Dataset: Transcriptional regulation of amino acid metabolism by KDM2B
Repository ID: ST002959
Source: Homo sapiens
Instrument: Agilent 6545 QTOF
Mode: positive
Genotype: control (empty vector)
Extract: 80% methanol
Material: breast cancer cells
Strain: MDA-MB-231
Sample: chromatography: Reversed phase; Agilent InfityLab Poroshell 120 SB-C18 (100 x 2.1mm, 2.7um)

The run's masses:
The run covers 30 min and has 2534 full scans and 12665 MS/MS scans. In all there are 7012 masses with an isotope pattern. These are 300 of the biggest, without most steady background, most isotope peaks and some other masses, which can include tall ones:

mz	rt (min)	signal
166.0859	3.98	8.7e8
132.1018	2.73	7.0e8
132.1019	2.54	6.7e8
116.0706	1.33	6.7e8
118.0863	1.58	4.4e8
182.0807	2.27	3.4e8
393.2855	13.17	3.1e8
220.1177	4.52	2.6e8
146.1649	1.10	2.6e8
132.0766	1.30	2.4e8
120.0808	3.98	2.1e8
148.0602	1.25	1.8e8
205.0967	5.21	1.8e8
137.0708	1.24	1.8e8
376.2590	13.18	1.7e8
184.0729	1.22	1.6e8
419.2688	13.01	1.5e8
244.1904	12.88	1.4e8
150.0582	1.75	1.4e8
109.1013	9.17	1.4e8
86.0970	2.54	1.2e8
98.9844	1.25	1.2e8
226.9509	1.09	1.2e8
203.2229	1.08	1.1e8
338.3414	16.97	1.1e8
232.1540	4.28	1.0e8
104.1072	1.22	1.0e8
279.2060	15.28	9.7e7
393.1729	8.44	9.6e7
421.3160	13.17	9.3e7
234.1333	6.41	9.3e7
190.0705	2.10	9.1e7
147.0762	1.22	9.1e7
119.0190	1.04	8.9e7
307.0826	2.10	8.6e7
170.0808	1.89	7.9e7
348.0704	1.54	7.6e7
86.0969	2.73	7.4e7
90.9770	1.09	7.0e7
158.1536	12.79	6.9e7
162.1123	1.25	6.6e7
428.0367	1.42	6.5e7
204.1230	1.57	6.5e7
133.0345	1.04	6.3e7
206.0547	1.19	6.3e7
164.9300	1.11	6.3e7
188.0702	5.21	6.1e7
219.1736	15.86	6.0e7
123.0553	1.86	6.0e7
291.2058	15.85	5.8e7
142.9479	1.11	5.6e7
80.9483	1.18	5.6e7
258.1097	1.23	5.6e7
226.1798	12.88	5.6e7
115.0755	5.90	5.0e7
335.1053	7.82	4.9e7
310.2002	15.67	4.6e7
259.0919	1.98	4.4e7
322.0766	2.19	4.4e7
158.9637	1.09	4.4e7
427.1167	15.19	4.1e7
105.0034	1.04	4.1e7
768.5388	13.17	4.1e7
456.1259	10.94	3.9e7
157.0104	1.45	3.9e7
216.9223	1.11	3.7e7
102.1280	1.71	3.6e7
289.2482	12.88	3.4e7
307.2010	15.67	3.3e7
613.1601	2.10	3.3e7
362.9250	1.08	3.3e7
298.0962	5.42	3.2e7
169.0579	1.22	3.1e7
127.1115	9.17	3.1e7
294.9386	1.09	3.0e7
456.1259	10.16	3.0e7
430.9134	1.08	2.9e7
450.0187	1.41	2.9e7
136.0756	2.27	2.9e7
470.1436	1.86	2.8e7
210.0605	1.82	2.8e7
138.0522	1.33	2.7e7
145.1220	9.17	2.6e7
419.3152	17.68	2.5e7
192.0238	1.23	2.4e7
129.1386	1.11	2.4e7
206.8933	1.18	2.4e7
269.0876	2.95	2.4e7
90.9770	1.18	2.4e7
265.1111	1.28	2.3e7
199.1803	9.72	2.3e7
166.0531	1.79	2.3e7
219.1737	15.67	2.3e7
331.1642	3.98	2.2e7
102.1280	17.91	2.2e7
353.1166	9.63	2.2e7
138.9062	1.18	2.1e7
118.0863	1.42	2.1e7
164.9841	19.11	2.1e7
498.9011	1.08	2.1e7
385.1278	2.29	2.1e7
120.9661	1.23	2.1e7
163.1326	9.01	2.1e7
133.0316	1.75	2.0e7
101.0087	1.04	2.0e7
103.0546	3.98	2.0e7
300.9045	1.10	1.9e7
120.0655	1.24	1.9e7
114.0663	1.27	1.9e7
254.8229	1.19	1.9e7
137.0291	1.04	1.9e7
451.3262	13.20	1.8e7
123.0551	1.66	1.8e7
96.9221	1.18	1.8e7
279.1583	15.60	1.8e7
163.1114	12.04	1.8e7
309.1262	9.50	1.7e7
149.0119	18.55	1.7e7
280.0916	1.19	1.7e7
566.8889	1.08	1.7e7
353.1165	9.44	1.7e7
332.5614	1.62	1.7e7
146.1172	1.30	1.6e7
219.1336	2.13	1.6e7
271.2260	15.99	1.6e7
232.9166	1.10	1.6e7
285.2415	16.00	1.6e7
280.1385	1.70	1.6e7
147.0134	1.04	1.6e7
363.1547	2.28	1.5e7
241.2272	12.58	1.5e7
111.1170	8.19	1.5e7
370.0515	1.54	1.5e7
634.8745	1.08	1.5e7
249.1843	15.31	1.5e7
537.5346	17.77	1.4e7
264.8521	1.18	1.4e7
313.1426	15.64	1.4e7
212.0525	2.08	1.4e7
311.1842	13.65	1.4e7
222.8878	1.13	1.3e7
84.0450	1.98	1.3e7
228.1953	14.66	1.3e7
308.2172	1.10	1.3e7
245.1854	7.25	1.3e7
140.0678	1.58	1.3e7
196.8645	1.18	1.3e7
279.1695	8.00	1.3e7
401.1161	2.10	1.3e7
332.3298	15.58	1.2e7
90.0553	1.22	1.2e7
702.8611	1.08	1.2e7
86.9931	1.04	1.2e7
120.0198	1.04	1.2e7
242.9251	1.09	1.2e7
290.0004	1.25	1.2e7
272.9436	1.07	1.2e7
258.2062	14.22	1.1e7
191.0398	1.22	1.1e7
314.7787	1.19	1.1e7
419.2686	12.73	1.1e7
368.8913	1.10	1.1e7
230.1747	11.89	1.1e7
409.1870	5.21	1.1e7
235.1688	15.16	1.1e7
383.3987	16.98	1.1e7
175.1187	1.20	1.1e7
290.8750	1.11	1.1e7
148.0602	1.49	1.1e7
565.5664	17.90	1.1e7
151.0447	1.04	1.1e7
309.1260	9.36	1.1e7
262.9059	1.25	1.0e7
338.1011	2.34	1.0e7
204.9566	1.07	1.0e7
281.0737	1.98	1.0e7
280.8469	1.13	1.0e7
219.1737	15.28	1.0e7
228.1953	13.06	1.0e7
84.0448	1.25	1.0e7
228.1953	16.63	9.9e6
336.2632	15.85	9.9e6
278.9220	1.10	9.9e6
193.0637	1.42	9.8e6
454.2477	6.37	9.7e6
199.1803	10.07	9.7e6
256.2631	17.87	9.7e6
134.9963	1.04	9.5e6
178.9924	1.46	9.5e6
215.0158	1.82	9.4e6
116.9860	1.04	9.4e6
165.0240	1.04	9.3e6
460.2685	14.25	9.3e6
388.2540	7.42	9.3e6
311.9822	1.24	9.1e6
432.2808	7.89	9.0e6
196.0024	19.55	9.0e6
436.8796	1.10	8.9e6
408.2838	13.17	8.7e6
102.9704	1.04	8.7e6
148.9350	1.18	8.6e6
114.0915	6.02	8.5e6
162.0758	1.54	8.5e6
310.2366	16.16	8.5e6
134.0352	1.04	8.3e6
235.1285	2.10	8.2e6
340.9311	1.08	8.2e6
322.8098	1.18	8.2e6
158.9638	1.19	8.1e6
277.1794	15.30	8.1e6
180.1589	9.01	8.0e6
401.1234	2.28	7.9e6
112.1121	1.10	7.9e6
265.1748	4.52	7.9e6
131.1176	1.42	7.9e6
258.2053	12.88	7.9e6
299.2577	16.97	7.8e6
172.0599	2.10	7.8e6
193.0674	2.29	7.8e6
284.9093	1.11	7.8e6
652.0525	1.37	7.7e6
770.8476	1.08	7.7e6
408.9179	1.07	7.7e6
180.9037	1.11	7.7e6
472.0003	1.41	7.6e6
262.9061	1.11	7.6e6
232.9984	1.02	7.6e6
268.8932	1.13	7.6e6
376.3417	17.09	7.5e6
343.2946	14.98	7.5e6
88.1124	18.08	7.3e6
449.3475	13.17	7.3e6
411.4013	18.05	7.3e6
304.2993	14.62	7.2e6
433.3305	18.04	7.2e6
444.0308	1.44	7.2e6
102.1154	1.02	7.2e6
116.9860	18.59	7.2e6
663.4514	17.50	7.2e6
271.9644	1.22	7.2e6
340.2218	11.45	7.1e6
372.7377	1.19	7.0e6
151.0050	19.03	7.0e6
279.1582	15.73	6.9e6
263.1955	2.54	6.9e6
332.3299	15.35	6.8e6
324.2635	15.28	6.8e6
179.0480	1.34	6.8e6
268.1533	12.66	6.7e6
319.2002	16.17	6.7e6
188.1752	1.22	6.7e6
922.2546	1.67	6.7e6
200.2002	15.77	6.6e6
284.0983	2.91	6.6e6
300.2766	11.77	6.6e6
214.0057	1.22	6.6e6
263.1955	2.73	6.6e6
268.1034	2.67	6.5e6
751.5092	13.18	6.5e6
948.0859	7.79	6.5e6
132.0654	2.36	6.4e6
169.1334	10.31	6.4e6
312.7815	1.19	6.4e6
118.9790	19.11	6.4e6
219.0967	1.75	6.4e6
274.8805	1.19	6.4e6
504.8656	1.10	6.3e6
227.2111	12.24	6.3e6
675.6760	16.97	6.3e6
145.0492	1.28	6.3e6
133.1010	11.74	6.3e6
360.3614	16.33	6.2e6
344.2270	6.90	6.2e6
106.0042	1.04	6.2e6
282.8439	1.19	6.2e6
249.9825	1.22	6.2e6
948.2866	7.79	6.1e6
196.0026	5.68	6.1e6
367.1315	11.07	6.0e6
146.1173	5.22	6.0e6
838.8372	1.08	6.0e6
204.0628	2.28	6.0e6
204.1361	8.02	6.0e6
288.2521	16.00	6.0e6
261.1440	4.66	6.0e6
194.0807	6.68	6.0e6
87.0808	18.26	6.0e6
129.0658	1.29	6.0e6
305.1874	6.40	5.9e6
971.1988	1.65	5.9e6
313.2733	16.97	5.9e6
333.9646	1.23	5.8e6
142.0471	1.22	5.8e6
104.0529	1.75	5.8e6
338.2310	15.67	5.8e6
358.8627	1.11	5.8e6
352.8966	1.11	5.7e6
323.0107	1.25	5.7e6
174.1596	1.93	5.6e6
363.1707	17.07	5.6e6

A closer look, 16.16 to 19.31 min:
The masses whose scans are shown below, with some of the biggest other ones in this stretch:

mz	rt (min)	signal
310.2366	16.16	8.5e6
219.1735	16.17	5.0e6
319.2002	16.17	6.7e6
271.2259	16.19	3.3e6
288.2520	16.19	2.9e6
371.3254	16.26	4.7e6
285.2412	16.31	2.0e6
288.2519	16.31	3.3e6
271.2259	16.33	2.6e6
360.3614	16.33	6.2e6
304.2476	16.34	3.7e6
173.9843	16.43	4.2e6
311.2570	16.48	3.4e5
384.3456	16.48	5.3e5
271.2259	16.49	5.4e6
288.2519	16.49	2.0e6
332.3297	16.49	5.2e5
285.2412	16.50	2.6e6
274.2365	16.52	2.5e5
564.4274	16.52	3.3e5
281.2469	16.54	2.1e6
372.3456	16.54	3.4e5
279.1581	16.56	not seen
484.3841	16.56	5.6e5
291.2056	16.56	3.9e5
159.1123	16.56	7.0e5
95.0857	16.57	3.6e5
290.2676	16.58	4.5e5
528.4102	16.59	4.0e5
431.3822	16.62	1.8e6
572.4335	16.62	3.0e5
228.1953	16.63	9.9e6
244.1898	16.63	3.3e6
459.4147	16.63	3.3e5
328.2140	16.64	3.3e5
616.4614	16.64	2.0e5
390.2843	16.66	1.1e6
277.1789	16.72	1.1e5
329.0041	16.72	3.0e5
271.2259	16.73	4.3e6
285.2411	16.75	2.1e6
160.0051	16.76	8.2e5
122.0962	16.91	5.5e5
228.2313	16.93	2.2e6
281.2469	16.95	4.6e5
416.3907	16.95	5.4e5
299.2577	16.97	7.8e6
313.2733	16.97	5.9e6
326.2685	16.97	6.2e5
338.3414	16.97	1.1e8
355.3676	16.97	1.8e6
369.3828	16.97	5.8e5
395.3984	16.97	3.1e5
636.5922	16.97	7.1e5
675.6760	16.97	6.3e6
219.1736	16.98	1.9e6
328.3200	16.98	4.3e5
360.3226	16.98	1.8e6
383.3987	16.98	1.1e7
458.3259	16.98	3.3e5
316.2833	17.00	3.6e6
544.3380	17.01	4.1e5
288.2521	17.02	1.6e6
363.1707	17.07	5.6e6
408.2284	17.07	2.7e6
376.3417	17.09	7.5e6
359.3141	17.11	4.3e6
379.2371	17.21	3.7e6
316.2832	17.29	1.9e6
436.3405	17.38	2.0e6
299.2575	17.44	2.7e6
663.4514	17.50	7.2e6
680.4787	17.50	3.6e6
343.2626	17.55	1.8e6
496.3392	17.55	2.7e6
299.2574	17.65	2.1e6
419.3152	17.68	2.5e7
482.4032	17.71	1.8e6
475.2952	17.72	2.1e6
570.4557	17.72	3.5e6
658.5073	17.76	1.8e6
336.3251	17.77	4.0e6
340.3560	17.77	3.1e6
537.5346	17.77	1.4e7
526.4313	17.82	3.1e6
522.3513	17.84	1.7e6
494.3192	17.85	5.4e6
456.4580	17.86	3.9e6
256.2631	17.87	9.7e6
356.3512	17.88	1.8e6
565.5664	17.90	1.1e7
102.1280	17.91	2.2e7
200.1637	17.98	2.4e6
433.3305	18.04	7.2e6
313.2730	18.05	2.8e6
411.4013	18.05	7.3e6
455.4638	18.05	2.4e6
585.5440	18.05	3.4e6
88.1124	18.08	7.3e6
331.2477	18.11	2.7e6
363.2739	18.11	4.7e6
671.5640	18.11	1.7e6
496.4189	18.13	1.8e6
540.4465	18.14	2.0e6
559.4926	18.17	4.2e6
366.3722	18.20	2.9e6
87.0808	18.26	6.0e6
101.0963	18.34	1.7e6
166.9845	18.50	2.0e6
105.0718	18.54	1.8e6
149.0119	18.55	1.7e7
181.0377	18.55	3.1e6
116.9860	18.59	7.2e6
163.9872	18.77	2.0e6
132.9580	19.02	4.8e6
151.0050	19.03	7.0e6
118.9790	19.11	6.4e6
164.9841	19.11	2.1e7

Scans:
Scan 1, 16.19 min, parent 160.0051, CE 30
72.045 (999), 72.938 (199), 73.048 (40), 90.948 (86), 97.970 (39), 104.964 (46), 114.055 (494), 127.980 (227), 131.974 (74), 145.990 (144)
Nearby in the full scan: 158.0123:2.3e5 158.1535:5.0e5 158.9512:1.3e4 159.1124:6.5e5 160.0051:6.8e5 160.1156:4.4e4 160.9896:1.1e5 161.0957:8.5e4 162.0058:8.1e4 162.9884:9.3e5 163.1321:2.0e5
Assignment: Reads as inorganic or metal-containing ion. (p = 0.80)

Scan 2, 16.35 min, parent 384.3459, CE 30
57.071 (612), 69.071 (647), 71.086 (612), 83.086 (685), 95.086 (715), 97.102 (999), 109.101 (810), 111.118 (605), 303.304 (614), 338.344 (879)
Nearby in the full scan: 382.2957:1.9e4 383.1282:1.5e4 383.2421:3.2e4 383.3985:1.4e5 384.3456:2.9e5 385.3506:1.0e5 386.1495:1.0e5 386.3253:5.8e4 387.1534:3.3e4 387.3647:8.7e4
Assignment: Likely formula C23H45NO3 ([M+H]+, ion C23H46NO3+). (p = 0.95).
Peak assignments: 111.118: C8H15+ | 109.101: C8H13+ | 97.102: C7H13+ | 95.086: C7H11+ | 83.086: C6H11+ | 71.086: C5H11+ | 69.071: C5H9+ | 57.071: C4H9+
Structure candidates for C23H45NO3 [M+H]+, most likely first: 23-amino-23-oxotricosanoic acid, NC(=O)CCCCCCCCCCCCCCCCCCCCCC(=O)O, p=0.13 | not listed, p=0.87

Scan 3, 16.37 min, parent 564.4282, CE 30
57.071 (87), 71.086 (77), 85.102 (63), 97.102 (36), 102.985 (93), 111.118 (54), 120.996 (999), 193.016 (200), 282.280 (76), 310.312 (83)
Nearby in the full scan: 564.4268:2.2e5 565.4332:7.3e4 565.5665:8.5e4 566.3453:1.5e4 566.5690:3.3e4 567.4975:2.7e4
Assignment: Likely formula C30H58O6S ([M+NH4]+, ion C30H62NO6S+). (p = 0.96).
Peak assignments: 310.312: C20H40NO+ | 282.280: C18H36NO+ | 120.996: C3H5O3S+ | 111.118: C8H15+ | 102.985: C3H3O2S+ | 85.102: C6H13+ | 71.086: C5H11+ | 57.071: C4H9+
Structure candidates for C30H58O6S [M+NH4]+, most likely first: Propanoic acid, 3,3'-sulfonylbis-, didodecyl ester, CCCCCCCCCCCCOC(=O)CCS(=O)(=O)CCC(=O)OCCCCCCCCCCCC, p=0.15 | CCCCCCCCCCC(C)OC(=O)CCS(=O)(=O)CCC(=O)OC(C)CCCCCCCCCC (in silico), p=0.03 | not listed, p=0.82

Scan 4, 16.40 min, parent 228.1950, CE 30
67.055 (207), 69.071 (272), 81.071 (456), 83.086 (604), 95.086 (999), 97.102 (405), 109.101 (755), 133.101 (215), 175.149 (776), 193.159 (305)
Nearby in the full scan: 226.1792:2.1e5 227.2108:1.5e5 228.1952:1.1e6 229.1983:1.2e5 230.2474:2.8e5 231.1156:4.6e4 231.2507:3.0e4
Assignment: Ion formula C13H26NO2+; adduct and structure open. (p = 1.00). Class: Fatty Acyls.
Peak assignments: 193.159: C13H21O+ loss of H2O + NH3 | 175.149: C13H19+ loss of 2 H2O + NH3 | 133.101: C10H13+ | 109.101: C8H13+ loss of C5H13NO2 | 97.102: C7H13+ loss of C6H13NO2 | 95.086: C7H11+ loss of C6H15NO2 | 83.086: C6H11+ loss of C7H15NO2 | 81.071: C6H9+ loss of C7H17NO2 | 69.071: C5H9+ loss of C8H17NO2 | 67.055: C5H7+ loss of C8H19NO2

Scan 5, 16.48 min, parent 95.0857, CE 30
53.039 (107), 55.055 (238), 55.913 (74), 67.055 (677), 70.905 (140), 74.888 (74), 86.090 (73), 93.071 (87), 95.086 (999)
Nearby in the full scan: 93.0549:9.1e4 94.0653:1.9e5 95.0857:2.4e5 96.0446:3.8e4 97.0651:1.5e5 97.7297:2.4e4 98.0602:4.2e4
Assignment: Ion formula C7H11+; adduct and structure open. (p = 1.00).
Peak assignments: 95.086: C7H11+ (precursor) | 67.055: C5H7+ loss of C2H4 | 55.055: C4H7+ loss of C3H4 | 53.039: C4H5+ loss of C3H6

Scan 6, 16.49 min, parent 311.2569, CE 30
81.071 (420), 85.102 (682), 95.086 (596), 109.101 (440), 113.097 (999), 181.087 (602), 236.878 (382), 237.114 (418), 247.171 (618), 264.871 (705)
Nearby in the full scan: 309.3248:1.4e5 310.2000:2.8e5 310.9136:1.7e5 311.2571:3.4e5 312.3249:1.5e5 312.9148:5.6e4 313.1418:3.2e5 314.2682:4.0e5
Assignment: Ion formula C19H35O3+; adduct and structure open. (p = 0.95).
Peak assignments: 113.097: C7H13O+ loss of C12H22O2 | 109.101: C8H13+ | 95.086: C7H11+ | 85.102: C6H13+ | 81.071: C6H9+

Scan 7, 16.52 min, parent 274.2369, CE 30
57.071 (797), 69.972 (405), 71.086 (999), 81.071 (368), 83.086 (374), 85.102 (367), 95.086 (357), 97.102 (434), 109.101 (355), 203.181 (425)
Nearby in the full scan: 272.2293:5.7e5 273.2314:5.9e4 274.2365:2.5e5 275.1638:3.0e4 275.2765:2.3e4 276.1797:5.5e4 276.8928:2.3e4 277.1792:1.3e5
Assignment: Ion formula C15H32NO3+; adduct and structure open. (p = 1.00).
Peak assignments: 203.181: C15H23+ | 109.101: C8H13+ | 97.102: C7H13+ loss of C8H19NO3 | 95.086: C7H11+ | 85.102: C6H13+ loss of C9H19NO3 | 83.086: C6H11+ loss of C9H21NO3 | 81.071: C6H9+ | 71.086: C5H11+ | 57.071: C4H9+

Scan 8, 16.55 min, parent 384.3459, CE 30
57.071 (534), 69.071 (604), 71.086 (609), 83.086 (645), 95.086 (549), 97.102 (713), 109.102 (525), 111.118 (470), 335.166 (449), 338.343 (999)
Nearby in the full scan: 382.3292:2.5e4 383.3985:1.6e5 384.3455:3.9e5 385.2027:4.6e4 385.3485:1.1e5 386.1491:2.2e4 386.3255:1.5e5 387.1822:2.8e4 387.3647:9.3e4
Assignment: Likely formula C23H45NO3 ([M+H]+, ion C23H46NO3+). (p = 0.84).
Peak assignments: 338.343: C22H44NO+ loss of CH2O2 | 111.118: C8H15+ | 109.102: C8H13+ | 97.102: C7H13+ | 95.086: C7H11+ | 83.086: C6H11+ | 71.086: C5H11+ | 69.071: C5H9+ | 57.071: C4H9+

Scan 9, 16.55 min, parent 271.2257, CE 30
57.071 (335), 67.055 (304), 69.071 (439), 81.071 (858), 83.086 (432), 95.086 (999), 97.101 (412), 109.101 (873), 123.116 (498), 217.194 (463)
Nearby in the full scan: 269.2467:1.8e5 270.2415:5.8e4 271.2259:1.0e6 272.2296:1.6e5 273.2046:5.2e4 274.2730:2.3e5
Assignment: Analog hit: FA 18:2;O | [M+H]+ | delta -26.0157 | -C2H2. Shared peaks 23, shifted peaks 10. Formula C16H30O3, [M+H]+. Probably C2H2 fewer; the site is not known. The link is tentative.
Peak assignments: 123.116: C9H15+ loss of C7H16O3 | 109.101: C8H13+ loss of C8H18O3 | 97.101: C7H13+ loss of C9H18O3 | 95.086: C7H11+ loss of C9H20O3 | 83.086: C6H11+ loss of C10H20O3 | 81.071: C6H9+ loss of C10H22O3 | 69.071: C5H9+ | 67.055: C5H7+ | 57.071: C4H9+

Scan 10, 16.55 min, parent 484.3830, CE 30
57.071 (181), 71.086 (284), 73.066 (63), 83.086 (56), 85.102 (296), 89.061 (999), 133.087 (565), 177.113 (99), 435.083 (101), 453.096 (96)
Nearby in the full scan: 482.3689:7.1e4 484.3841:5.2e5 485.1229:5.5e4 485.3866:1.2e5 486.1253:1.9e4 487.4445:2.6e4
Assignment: Tentatively CCCCCCCCCCOCCOCCOCCOCCOCCOCCOCCO or a related isomer (C24H50O8, [M+NH4]+). (p = 0.65). Class: Organooxygen compounds.
Peak assignments: 177.113: C8H17O4+ | 133.087: C6H13O3+ | 89.061: C4H9O2+ | 85.102: C6H13+ | 83.086: C6H11+ | 73.066: C4H9O+ | 71.086: C5H11+ | 57.071: C4H9+

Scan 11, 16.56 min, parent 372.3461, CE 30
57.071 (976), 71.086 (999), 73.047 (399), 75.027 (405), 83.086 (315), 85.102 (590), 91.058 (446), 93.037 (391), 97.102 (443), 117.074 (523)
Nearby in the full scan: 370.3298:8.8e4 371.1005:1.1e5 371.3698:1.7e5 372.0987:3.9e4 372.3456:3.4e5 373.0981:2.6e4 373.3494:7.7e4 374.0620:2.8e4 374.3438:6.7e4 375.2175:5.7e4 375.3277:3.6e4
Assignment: Ion formula C22H46NO3+; adduct and structure open. (p = 0.93).
Peak assignments: 97.102: C7H13+ | 85.102: C6H13+ | 83.086: C6H11+ | 71.086: C5H11+ | 57.071: C4H9+

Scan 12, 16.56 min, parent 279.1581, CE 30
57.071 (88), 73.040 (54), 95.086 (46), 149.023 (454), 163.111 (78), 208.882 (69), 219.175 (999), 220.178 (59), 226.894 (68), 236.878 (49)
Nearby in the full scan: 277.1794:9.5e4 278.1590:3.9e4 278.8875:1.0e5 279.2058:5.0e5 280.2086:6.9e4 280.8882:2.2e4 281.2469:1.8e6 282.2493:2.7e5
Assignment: Tentatively Diisobutyl phthalate, CC(C)COC(=O)c1ccccc1C(=O)OCC(C)C or a related isomer (C16H22O4, [M+H]+). (p = 0.56). Class: Benzene and substituted derivatives.
Peak assignments: 149.023: C8H5O3+ loss of C8H18O | 95.086: C7H11+ loss of C9H12O4 | 57.071: C4H9+

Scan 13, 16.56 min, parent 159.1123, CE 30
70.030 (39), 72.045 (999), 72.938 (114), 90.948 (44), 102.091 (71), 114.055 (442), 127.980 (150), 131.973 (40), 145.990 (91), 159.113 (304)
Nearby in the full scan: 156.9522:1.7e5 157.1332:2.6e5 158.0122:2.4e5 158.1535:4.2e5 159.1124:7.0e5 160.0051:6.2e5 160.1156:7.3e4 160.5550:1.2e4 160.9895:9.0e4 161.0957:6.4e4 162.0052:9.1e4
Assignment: [M+H]+ of C7H14N2O2; best candidate, uncertain: N,N-dimethylmorpholine-4-carboxamide, CN(C)C(=O)N1CCOCC1. (p = 0.55).
Peak assignments: 159.113: C7H15N2O2+ (precursor) | 114.055: C5H8NO2+ loss of C2H7N | 102.091: C5H12NO+ loss of C2H3NO | 72.045: C3H6NO+ loss of C4H9NO
Structure candidates for C7H14N2O2 [M+H]+, most likely first: N,N-dimethylmorpholine-4-carboxamide, CN(C)C(=O)N1CCOCC1, p=0.55 | not listed, p=0.45

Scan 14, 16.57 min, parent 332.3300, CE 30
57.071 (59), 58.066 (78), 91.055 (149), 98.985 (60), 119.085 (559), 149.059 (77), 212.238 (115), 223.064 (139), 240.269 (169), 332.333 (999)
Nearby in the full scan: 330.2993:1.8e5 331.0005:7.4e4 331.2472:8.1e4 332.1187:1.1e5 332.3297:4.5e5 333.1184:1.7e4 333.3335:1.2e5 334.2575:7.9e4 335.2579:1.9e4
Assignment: Ion formula C23H42N+; adduct and structure open. (p = 0.91).
Peak assignments: 332.333: C23H42N+ (precursor) | 240.269: C16H34N+ loss of C7H8 | 212.238: C14H30N+ loss of C9H12 | 119.085: C9H11+ | 91.055: C7H7+ | 58.066: C3H8N+ | 57.071: C4H9+

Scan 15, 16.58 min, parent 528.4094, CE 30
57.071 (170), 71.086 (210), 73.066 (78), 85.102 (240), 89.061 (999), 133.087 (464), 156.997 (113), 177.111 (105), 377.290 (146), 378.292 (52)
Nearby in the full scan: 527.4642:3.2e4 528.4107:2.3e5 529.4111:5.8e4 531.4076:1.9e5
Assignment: Tentatively CCCCCCCCCCOCCOCCOCCOCCOCCOCCOCCOCCO or a related isomer (C26H54O9, [M+NH4]+). (p = 0.69). Class: Organooxygen compounds.
Peak assignments: 133.087: C6H13O3+ | 89.061: C4H9O2+ | 85.102: C6H13+ | 73.066: C4H9O+ | 71.086: C5H11+ | 57.071: C4H9+

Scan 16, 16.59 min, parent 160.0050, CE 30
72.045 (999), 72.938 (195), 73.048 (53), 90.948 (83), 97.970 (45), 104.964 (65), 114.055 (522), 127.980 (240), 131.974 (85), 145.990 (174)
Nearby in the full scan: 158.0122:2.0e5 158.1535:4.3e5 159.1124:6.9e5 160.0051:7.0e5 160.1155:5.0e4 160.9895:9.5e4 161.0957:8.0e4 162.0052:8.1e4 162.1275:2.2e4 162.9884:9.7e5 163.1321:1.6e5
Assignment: Reads as inorganic or metal-containing ion. (p = 0.80)

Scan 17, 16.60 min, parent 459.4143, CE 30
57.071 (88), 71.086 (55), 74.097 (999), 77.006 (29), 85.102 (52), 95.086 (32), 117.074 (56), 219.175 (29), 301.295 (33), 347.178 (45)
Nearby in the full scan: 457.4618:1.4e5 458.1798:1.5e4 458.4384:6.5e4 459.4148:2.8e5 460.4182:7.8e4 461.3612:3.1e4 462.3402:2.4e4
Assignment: Low-mass fragments fit 85.102 C6H13+, 74.097 C4H12N+. Formula: undetermined. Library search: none.

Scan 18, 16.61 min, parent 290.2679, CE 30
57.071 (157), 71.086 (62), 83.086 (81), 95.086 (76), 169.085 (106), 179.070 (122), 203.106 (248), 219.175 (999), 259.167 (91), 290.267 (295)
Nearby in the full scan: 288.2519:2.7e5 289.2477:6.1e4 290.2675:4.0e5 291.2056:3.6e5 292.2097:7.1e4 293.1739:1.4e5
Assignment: Low-mass fragments fit 83.086 C6H11+. Formula: undetermined. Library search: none.

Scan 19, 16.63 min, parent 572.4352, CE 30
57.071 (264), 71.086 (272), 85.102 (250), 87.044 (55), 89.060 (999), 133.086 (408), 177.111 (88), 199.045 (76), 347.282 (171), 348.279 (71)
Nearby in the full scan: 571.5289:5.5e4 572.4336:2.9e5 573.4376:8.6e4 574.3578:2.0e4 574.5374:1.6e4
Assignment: Tentatively CCCCCCCCCCOCCOCCOCCOCCOCCOCCOCCOCCOCCO or a related isomer (C28H58O10, [M+NH4]+). (p = 0.52). Class: Organooxygen compounds.
Peak assignments: 199.045: C5H11O8+ | 133.086: C6H13O3+ | 89.060: C4H9O2+ | 87.044: C4H7O2+ | 85.102: C6H13+ | 71.086: C5H11+ | 57.071: C4H9+

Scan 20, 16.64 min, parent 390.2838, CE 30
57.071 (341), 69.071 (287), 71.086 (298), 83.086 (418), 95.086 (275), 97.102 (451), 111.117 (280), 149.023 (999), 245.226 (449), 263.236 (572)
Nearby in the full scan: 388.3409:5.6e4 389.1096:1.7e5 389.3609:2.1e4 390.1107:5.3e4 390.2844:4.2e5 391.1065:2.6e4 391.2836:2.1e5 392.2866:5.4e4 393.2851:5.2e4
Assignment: Low-mass fragments fit 97.102 C7H13+, 83.086 C6H11+, 71.086 C5H11+. Formula: undetermined. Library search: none.

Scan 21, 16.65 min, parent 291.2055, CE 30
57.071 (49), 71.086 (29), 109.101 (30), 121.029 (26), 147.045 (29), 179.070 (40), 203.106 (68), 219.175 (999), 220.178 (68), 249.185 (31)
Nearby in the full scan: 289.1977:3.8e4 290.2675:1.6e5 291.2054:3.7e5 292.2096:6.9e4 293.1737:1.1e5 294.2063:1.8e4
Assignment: Candidate ion formulas, none certain: C17H27N2O2+ 0.40. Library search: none.

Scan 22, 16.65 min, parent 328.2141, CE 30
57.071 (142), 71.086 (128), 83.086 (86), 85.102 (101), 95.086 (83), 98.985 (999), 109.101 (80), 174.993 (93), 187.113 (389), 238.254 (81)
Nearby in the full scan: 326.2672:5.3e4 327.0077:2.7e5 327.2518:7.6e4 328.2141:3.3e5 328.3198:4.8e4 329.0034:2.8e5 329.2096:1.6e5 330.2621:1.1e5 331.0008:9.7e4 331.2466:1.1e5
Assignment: Low-mass fragments fit 109.101 C8H13+, 95.086 C7H11+, 85.102 C6H13+. Formula: undetermined. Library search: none.

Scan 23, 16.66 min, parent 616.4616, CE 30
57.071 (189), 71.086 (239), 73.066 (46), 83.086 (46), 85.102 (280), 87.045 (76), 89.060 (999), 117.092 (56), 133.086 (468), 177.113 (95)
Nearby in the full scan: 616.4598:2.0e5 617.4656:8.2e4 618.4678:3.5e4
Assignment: Likely formula C30H62O11 ([M+NH4]+, ion C30H66NO11+). (p = 0.98). Class: Organooxygen compounds.
Peak assignments: 177.113: C8H17O4+ | 133.086: C6H13O3+ | 117.092: C6H13O2+ | 89.060: C4H9O2+ | 87.045: C4H7O2+ | 85.102: C6H13+ | 83.086: C6H11+ | 73.066: C4H9O+ | 71.086: C5H11+ | 57.071: C4H9+
Structure candidates for C30H62O11 [M+NH4]+, most likely first: CCCCCCCCCCOCCOCCOCCOCCOCCOCCOCCOCCOCCOCCO, p=0.46 | not listed, p=0.54

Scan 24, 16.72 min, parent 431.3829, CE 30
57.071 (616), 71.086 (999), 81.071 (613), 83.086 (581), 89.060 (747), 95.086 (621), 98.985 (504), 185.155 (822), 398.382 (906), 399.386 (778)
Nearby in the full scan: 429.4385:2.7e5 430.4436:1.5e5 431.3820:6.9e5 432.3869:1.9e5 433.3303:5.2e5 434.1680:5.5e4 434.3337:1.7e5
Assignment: Low-mass fragments fit 95.086 C7H11+, 89.060 C4H9O2+, 83.086 C6H11+, 71.086 C5H11+. Formula: undetermined. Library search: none.

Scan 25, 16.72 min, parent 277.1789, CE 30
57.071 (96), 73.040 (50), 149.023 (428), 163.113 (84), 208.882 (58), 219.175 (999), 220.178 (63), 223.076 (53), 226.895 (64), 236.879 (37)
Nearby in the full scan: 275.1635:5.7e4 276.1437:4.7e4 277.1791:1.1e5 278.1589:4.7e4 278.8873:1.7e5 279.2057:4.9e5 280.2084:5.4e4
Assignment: Tentative composition C17H25O3+. The call may need more than this one scan. (p = 0.81).
Peak assignments: 219.175: C15H23O+ loss of C2H2O2 | 163.113: C11H15O+ loss of C6H10O2 | 149.023: C8H5O3+ loss of C9H20 | 57.071: C4H9+
Structure candidates for C17H24O3 [M+H]+, most likely first: (2,6-ditert-butyl-4-formylphenyl) acetate, CC(=O)Oc1c(C(C)(C)C)cc(C=O)cc1C(C)(C)C, p=0.27 | (2,4-ditert-butyl-6-formylphenyl) acetate, CC(=O)Oc1c(C=O)cc(C(C)(C)C)cc1C(C)(C)C, p=0.04 | not listed, p=0.69

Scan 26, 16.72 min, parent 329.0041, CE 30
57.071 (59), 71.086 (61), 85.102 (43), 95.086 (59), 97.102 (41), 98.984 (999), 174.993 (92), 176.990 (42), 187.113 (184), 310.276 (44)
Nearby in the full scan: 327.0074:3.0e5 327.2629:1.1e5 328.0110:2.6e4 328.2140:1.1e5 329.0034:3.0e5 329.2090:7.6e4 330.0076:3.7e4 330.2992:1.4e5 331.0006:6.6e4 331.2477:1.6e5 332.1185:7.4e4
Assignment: Low-mass fragments fit 95.086 C7H11+, 71.086 C5H11+. Formula: undetermined. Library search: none.

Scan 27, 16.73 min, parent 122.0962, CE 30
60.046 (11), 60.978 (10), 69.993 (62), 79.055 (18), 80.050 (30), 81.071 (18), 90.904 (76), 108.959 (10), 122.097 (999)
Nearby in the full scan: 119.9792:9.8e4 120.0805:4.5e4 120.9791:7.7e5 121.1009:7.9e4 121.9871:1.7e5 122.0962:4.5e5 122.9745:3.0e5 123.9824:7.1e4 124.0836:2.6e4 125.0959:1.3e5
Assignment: Likely formula C8H11N ([M+H]+, ion C8H12N+).

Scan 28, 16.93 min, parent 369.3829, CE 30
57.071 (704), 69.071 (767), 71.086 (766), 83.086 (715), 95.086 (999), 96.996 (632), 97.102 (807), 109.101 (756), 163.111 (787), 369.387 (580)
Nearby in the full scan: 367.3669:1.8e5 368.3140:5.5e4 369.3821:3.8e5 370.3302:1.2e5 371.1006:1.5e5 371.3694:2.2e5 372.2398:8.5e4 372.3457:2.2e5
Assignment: Tentative composition C23H49N2O+. The call may need more than this one scan. (p = 0.73).
Peak assignments: 369.387: C23H49N2O+ (precursor) | 109.101: C8H13+ | 97.102: C7H13+ | 95.086: C7H11+ | 83.086: C6H11+ | 71.086: C5H11+ | 69.071: C5H9+ | 57.071: C4H9+
Structure candidates for C23H48N2O [M+H]+, most likely first: Stearamidopropyl dimethylamine, CCCCCCCCCCCCCCCCCC(=O)NCCCN(C)C, p=0.44 | N-[3-(dimethylamino)propyl]-16-methylheptadecanamide, CC(C)CCCCCCCCCCCCCCC(=O)NCCCN(C)C, p=0.06 | not listed, p=0.50

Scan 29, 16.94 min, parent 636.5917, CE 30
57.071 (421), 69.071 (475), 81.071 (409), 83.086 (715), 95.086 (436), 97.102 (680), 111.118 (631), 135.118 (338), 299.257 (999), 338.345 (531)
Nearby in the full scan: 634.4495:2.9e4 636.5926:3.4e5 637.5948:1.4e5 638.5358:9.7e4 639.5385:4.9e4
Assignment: Low-mass fragments fit 135.118 C10H15+, 111.118 C8H15+, 97.102 C7H13+, 95.086 C7H11+, 83.086 C6H11+. Formula: undetermined. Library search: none.

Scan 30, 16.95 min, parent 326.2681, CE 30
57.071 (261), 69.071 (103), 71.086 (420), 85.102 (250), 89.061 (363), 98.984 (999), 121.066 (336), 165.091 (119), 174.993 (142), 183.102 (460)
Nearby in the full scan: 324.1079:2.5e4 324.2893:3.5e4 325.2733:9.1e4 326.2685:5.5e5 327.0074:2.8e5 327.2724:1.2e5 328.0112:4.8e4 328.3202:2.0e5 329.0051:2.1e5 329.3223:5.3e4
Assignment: Likely formula C19H32O3 ([M+NH4]+, ion C19H36NO3+). (p = 0.96).
Peak assignments: 183.102: C10H15O3+ loss of C9H21N | 165.091: C10H13O2+ | 121.066: C8H9O+ | 85.102: C6H13+ | 71.086: C5H11+ | 69.071: C5H9+ | 57.071: C4H9+

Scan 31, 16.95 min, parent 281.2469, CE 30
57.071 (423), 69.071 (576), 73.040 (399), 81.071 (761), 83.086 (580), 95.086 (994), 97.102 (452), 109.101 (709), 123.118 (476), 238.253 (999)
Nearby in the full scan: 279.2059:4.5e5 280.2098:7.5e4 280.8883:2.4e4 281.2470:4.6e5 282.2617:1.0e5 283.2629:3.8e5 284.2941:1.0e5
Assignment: Ion formula C18H33O2+; adduct and structure open. (p = 1.00).
Peak assignments: 123.118: C9H15+ loss of C9H18O2 | 109.101: C8H13+ loss of C10H20O2 | 97.102: C7H13+ loss of C11H20O2 | 95.086: C7H11+ loss of C11H22O2 | 83.086: C6H11+ loss of C12H22O2 | 81.071: C6H9+ | 69.071: C5H9+ | 57.071: C4H9+

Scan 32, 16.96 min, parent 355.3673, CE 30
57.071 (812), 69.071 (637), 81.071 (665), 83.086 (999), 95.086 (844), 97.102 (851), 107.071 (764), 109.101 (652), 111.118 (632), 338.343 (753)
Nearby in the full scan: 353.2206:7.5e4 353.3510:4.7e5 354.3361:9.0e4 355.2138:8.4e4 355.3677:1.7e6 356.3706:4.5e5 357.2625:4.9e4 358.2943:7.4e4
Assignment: Likely formula C22H43NO ([M+NH4]+, ion C22H47N2O+). (p = 0.78).
Peak assignments: 338.343: C22H44NO+ loss of NH3 | 111.118: C8H15+ | 109.101: C8H13+ | 97.102: C7H13+ | 95.086: C7H11+ | 83.086: C6H11+ | 81.071: C6H9+ | 69.071: C5H9+ | 57.071: C4H9+

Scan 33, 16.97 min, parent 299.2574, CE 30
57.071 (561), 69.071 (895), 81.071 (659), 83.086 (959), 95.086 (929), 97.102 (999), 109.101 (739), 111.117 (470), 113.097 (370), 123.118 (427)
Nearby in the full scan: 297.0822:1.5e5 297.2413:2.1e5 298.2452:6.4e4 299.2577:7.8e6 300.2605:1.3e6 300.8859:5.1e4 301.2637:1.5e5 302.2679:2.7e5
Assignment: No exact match. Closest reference: FA 16:1 ([M+H]+ 255.2319), shifted by +44.0262 (+C2H4O). (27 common, 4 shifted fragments) So [M+H]+ of C18H34O3. Treat the relationship as a lead only.
Peak assignments: 123.118: C9H15+ loss of C9H20O3 | 113.097: C7H13O+ loss of C11H22O2 | 111.117: C8H15+ loss of C10H20O3 | 109.101: C8H13+ loss of C10H22O3 | 97.102: C7H13+ | 95.086: C7H11+ | 83.086: C6H11+ | 81.071: C6H9+ | 69.071: C5H9+ | 57.071: C4H9+

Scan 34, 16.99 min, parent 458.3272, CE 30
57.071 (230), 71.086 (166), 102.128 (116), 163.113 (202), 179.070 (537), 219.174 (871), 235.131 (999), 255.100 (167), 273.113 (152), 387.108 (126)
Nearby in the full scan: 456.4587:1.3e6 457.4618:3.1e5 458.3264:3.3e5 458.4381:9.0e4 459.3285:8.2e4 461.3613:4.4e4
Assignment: Low-mass fragments fit 163.113 C11H15O+, 102.128 C6H16N+. Formula: undetermined. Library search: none.

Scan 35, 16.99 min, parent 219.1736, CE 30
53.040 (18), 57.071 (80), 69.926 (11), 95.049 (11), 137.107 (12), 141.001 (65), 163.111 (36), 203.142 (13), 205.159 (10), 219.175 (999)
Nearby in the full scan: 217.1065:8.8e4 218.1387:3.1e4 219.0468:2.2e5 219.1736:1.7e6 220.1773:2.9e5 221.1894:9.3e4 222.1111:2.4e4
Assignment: Tentative composition C15H23O+.

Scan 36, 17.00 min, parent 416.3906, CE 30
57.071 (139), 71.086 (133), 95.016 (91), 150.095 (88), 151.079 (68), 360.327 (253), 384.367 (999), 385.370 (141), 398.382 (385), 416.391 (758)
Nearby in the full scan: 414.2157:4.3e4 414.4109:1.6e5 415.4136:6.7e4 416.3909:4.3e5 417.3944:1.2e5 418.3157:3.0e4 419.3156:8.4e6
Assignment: Precursor loses H2O to 398.382, CH4O to 384.367. Candidate ion formulas, none certain: C25H54NOS+ 0.18. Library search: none.

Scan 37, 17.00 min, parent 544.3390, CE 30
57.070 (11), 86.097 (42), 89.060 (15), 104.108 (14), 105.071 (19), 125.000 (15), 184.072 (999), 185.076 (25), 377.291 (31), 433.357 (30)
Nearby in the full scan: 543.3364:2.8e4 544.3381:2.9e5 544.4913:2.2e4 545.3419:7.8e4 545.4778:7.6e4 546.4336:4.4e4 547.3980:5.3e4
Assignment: Ion formula C28H51NO7P+; adduct and structure open.

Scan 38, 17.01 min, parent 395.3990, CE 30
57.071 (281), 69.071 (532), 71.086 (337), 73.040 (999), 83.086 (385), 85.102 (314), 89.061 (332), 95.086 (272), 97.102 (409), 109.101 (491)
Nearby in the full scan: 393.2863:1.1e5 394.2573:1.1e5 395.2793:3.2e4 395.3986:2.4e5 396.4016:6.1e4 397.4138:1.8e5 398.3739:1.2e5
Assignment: Tentative composition C25H51N2O+. (p = 0.51).
Peak assignments: 109.101: C8H13+ | 97.102: C7H13+ | 95.086: C7H11+ | 85.102: C6H13+ | 83.086: C6H11+ | 73.040: C2H5N2O+ | 71.086: C5H11+ | 69.071: C5H9+ | 57.071: C4H9+

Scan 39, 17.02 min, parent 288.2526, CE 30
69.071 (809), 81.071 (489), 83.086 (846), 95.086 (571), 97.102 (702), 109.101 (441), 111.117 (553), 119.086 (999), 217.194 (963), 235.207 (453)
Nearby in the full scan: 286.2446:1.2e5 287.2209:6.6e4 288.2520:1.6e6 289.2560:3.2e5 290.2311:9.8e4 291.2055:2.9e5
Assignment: Likely formula C16H30O3 ([M+NH4]+, ion C16H34NO3+). (p = 0.75).
Peak assignments: 235.207: C16H27O+ loss of 2 H2O + NH3 | 119.086: C9H11+ | 111.117: C8H15+ loss of C8H19NO3 | 109.101: C8H13+ | 97.102: C7H13+ loss of C9H21NO3 | 95.086: C7H11+ | 83.086: C6H11+ | 81.071: C6H9+ | 69.071: C5H9+

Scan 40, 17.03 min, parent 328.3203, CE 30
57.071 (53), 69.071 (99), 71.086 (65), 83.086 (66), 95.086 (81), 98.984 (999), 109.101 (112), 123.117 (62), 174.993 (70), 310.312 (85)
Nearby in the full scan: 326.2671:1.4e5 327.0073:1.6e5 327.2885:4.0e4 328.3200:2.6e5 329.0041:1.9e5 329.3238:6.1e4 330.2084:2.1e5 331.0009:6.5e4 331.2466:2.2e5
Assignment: Ion formula C20H42NO2+; adduct and structure open. Some main peaks are unassigned, so the spectrum may be mixed.

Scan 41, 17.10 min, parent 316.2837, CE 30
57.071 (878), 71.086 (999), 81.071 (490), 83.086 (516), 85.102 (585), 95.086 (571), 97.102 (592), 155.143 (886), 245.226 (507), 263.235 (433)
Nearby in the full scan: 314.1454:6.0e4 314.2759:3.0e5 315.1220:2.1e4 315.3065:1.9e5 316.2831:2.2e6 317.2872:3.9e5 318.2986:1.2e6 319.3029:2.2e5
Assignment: Likely formula C18H34O3 ([M+NH4]+, ion C18H38NO3+). (p = 0.94).
Peak assignments: 155.143: C10H19O+ loss of C8H19NO2 | 97.102: C7H13+ | 95.086: C7H11+ | 85.102: C6H13+ | 83.086: C6H11+ | 81.071: C6H9+ | 71.086: C5H11+ | 57.071: C4H9+

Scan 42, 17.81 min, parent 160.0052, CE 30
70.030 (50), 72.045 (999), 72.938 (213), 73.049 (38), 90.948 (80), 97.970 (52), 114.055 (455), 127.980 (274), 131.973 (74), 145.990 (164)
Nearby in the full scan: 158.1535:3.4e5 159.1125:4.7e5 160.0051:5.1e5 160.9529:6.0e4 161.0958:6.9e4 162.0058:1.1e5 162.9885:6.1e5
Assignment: Reads as inorganic or metal-containing ion. (p = 0.80)

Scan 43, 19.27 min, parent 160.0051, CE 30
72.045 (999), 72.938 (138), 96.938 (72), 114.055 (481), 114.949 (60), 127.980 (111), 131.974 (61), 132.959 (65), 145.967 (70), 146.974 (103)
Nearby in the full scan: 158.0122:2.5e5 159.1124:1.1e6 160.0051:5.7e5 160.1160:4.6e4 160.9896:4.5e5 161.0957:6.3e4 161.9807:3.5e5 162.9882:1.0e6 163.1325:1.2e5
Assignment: Reads as inorganic or metal-containing ion. (p = 0.80)

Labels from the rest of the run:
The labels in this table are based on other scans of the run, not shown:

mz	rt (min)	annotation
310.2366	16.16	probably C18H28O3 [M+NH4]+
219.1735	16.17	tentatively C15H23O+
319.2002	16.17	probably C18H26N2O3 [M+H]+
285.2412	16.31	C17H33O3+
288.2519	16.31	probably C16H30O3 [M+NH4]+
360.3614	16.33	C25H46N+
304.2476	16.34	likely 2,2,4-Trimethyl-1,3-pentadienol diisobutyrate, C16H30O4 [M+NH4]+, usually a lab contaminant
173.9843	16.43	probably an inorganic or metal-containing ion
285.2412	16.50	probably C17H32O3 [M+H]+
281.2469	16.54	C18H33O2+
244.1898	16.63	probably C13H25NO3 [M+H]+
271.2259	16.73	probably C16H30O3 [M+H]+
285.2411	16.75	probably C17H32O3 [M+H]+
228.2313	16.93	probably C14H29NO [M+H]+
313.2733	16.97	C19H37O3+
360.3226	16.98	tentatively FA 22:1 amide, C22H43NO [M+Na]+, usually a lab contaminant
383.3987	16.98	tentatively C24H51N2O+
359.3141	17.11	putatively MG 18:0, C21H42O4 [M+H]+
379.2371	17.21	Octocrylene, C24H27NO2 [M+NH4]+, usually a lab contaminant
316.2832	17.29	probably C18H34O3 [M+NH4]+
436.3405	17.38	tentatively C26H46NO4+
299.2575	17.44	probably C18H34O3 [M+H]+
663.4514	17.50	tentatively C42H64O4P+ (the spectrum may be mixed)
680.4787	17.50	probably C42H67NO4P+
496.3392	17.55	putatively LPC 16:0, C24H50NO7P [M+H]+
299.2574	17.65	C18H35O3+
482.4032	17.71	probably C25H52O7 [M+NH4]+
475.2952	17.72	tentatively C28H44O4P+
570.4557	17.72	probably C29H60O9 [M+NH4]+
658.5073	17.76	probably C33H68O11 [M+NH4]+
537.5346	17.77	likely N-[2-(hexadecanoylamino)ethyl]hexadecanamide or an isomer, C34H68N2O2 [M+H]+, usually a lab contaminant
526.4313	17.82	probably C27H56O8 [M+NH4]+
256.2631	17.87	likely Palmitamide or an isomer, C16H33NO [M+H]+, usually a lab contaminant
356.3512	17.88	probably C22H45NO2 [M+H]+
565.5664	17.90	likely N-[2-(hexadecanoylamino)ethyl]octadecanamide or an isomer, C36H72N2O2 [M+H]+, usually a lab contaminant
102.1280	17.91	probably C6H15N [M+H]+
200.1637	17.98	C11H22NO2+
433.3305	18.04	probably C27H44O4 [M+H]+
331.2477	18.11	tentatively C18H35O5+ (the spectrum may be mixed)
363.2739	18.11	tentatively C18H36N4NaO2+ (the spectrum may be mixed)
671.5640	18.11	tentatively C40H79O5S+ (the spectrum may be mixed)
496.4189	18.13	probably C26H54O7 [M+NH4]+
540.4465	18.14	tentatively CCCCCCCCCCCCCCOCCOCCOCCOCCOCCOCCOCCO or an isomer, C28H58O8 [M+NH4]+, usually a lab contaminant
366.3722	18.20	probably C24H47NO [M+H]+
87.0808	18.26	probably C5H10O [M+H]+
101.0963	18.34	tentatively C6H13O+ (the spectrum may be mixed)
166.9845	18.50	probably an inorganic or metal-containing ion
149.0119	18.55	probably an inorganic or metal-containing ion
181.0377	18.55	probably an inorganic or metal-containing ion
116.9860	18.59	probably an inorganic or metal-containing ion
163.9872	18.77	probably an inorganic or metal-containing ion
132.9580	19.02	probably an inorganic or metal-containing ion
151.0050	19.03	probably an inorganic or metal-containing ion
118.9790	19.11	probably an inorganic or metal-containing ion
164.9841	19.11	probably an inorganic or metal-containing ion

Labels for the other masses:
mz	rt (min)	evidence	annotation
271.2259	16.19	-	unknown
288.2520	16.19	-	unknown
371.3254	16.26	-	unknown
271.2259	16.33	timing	probably [M+H]+ of the molecule that gives 288.2519 (C16H30O3)
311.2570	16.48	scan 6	C19H35O3+
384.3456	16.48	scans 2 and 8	probably C23H45NO3 [M+H]+
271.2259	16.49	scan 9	probably C16H30O3 [M+H]+
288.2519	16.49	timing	probably [M+NH4]+ of the molecule that gives 271.2259 (C16H30O3)
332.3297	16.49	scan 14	C23H42N+
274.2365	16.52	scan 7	C15H32NO3+
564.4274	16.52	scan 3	probably C30H58O6S [M+NH4]+
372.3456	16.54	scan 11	C22H46NO3+
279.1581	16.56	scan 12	tentatively Diisobutyl phthalate or an isomer, C16H22O4 [M+H]+, usually a lab contaminant (not in the survey scan, so doubtful)
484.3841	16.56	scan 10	tentatively CCCCCCCCCCOCCOCCOCCOCCOCCOCCOCCO or an isomer, C24H50O8 [M+NH4]+, usually a lab contaminant
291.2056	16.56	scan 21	unknown
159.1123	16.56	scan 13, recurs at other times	tentatively N,N-dimethylmorpholine-4-carboxamide, C7H14N2O2 [M+H]+ (perhaps background, or a peak's tail)
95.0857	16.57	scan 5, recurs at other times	C7H11+ (perhaps background, or a peak's tail)
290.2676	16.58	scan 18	unknown
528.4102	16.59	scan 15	tentatively CCCCCCCCCCOCCOCCOCCOCCOCCOCCOCCOCCO or an isomer, C26H54O9 [M+NH4]+, usually a lab contaminant
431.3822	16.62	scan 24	unknown
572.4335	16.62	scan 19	tentatively CCCCCCCCCCOCCOCCOCCOCCOCCOCCOCCOCCOCCO or an isomer, C28H58O10 [M+NH4]+, usually a lab contaminant
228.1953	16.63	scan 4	C13H26NO2+
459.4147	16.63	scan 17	unknown
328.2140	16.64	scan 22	unknown
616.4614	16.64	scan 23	probably C30H62O11 [M+NH4]+
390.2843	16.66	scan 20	unknown
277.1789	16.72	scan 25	tentatively C17H25O3+
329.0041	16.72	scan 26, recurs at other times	unknown (perhaps background, or a peak's tail)
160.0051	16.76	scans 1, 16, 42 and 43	probably an inorganic or metal-containing ion
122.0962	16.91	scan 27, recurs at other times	probably C8H11N [M+H]+ (perhaps background, or a peak's tail)
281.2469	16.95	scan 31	C18H33O2+
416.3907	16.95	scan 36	unknown
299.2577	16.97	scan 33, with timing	probably [M+H]+ of the molecule that gives 316.2833 (C18H34O3)
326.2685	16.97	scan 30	probably C19H32O3 [M+NH4]+
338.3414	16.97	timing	probably [M+H]+ of the molecule that gives 360.3226 (tentatively FA 22:1 amide), usually a lab contaminant
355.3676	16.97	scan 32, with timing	probably [M+NH4]+ of the molecule that gives 360.3226 (tentatively FA 22:1 amide), usually a lab contaminant
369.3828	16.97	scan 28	tentatively C23H49N2O+
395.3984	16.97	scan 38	tentatively C25H51N2O+
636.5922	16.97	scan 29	unknown
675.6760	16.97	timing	probably [2M+H]+ of the molecule that gives 360.3226 (tentatively FA 22:1 amide), usually a lab contaminant
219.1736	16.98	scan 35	tentatively C15H23O+
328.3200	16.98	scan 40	probably C20H42NO2+ (the spectrum may be mixed)
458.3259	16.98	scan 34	unknown
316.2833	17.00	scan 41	probably C18H34O3 [M+NH4]+
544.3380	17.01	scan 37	probably C28H51NO7P+
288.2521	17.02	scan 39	probably C16H30O3 [M+NH4]+
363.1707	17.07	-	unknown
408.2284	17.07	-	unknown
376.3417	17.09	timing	probably [M+NH4]+ of the molecule that gives 359.3141 (putatively MG 18:0)
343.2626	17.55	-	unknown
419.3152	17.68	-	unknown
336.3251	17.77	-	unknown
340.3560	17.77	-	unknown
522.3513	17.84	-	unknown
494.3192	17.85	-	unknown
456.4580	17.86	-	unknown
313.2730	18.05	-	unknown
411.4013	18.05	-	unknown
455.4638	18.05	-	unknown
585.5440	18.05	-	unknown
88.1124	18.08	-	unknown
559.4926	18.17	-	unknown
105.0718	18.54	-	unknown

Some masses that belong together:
- At 16.31 min, 2 masses probably come from one molecule, C16H30O3: 288.2519 [M+NH4]+ and 271.2259 [M+H]+.
- At 16.49 min, 2 masses probably come from one molecule, C16H30O3: 271.2259 [M+H]+ and 288.2519 [M+NH4]+.
- At 16.98 min, 4 masses probably come from one molecule, tentatively FA 22:1 amide (C22H43NO), usually a lab contaminant: 360.3226 [M+Na]+, 338.3414 [M+H]+, 355.3676 [M+NH4]+ and 675.6760 [2M+H]+.
- At 17.00 min, 2 masses probably come from one molecule, C18H34O3: 316.2833 [M+NH4]+ and 299.2577 [M+H]+.
- At 17.11 min, 2 masses probably come from one molecule, putatively MG 18:0 (C21H42O4): 359.3141 [M+H]+ and 376.3417 [M+NH4]+.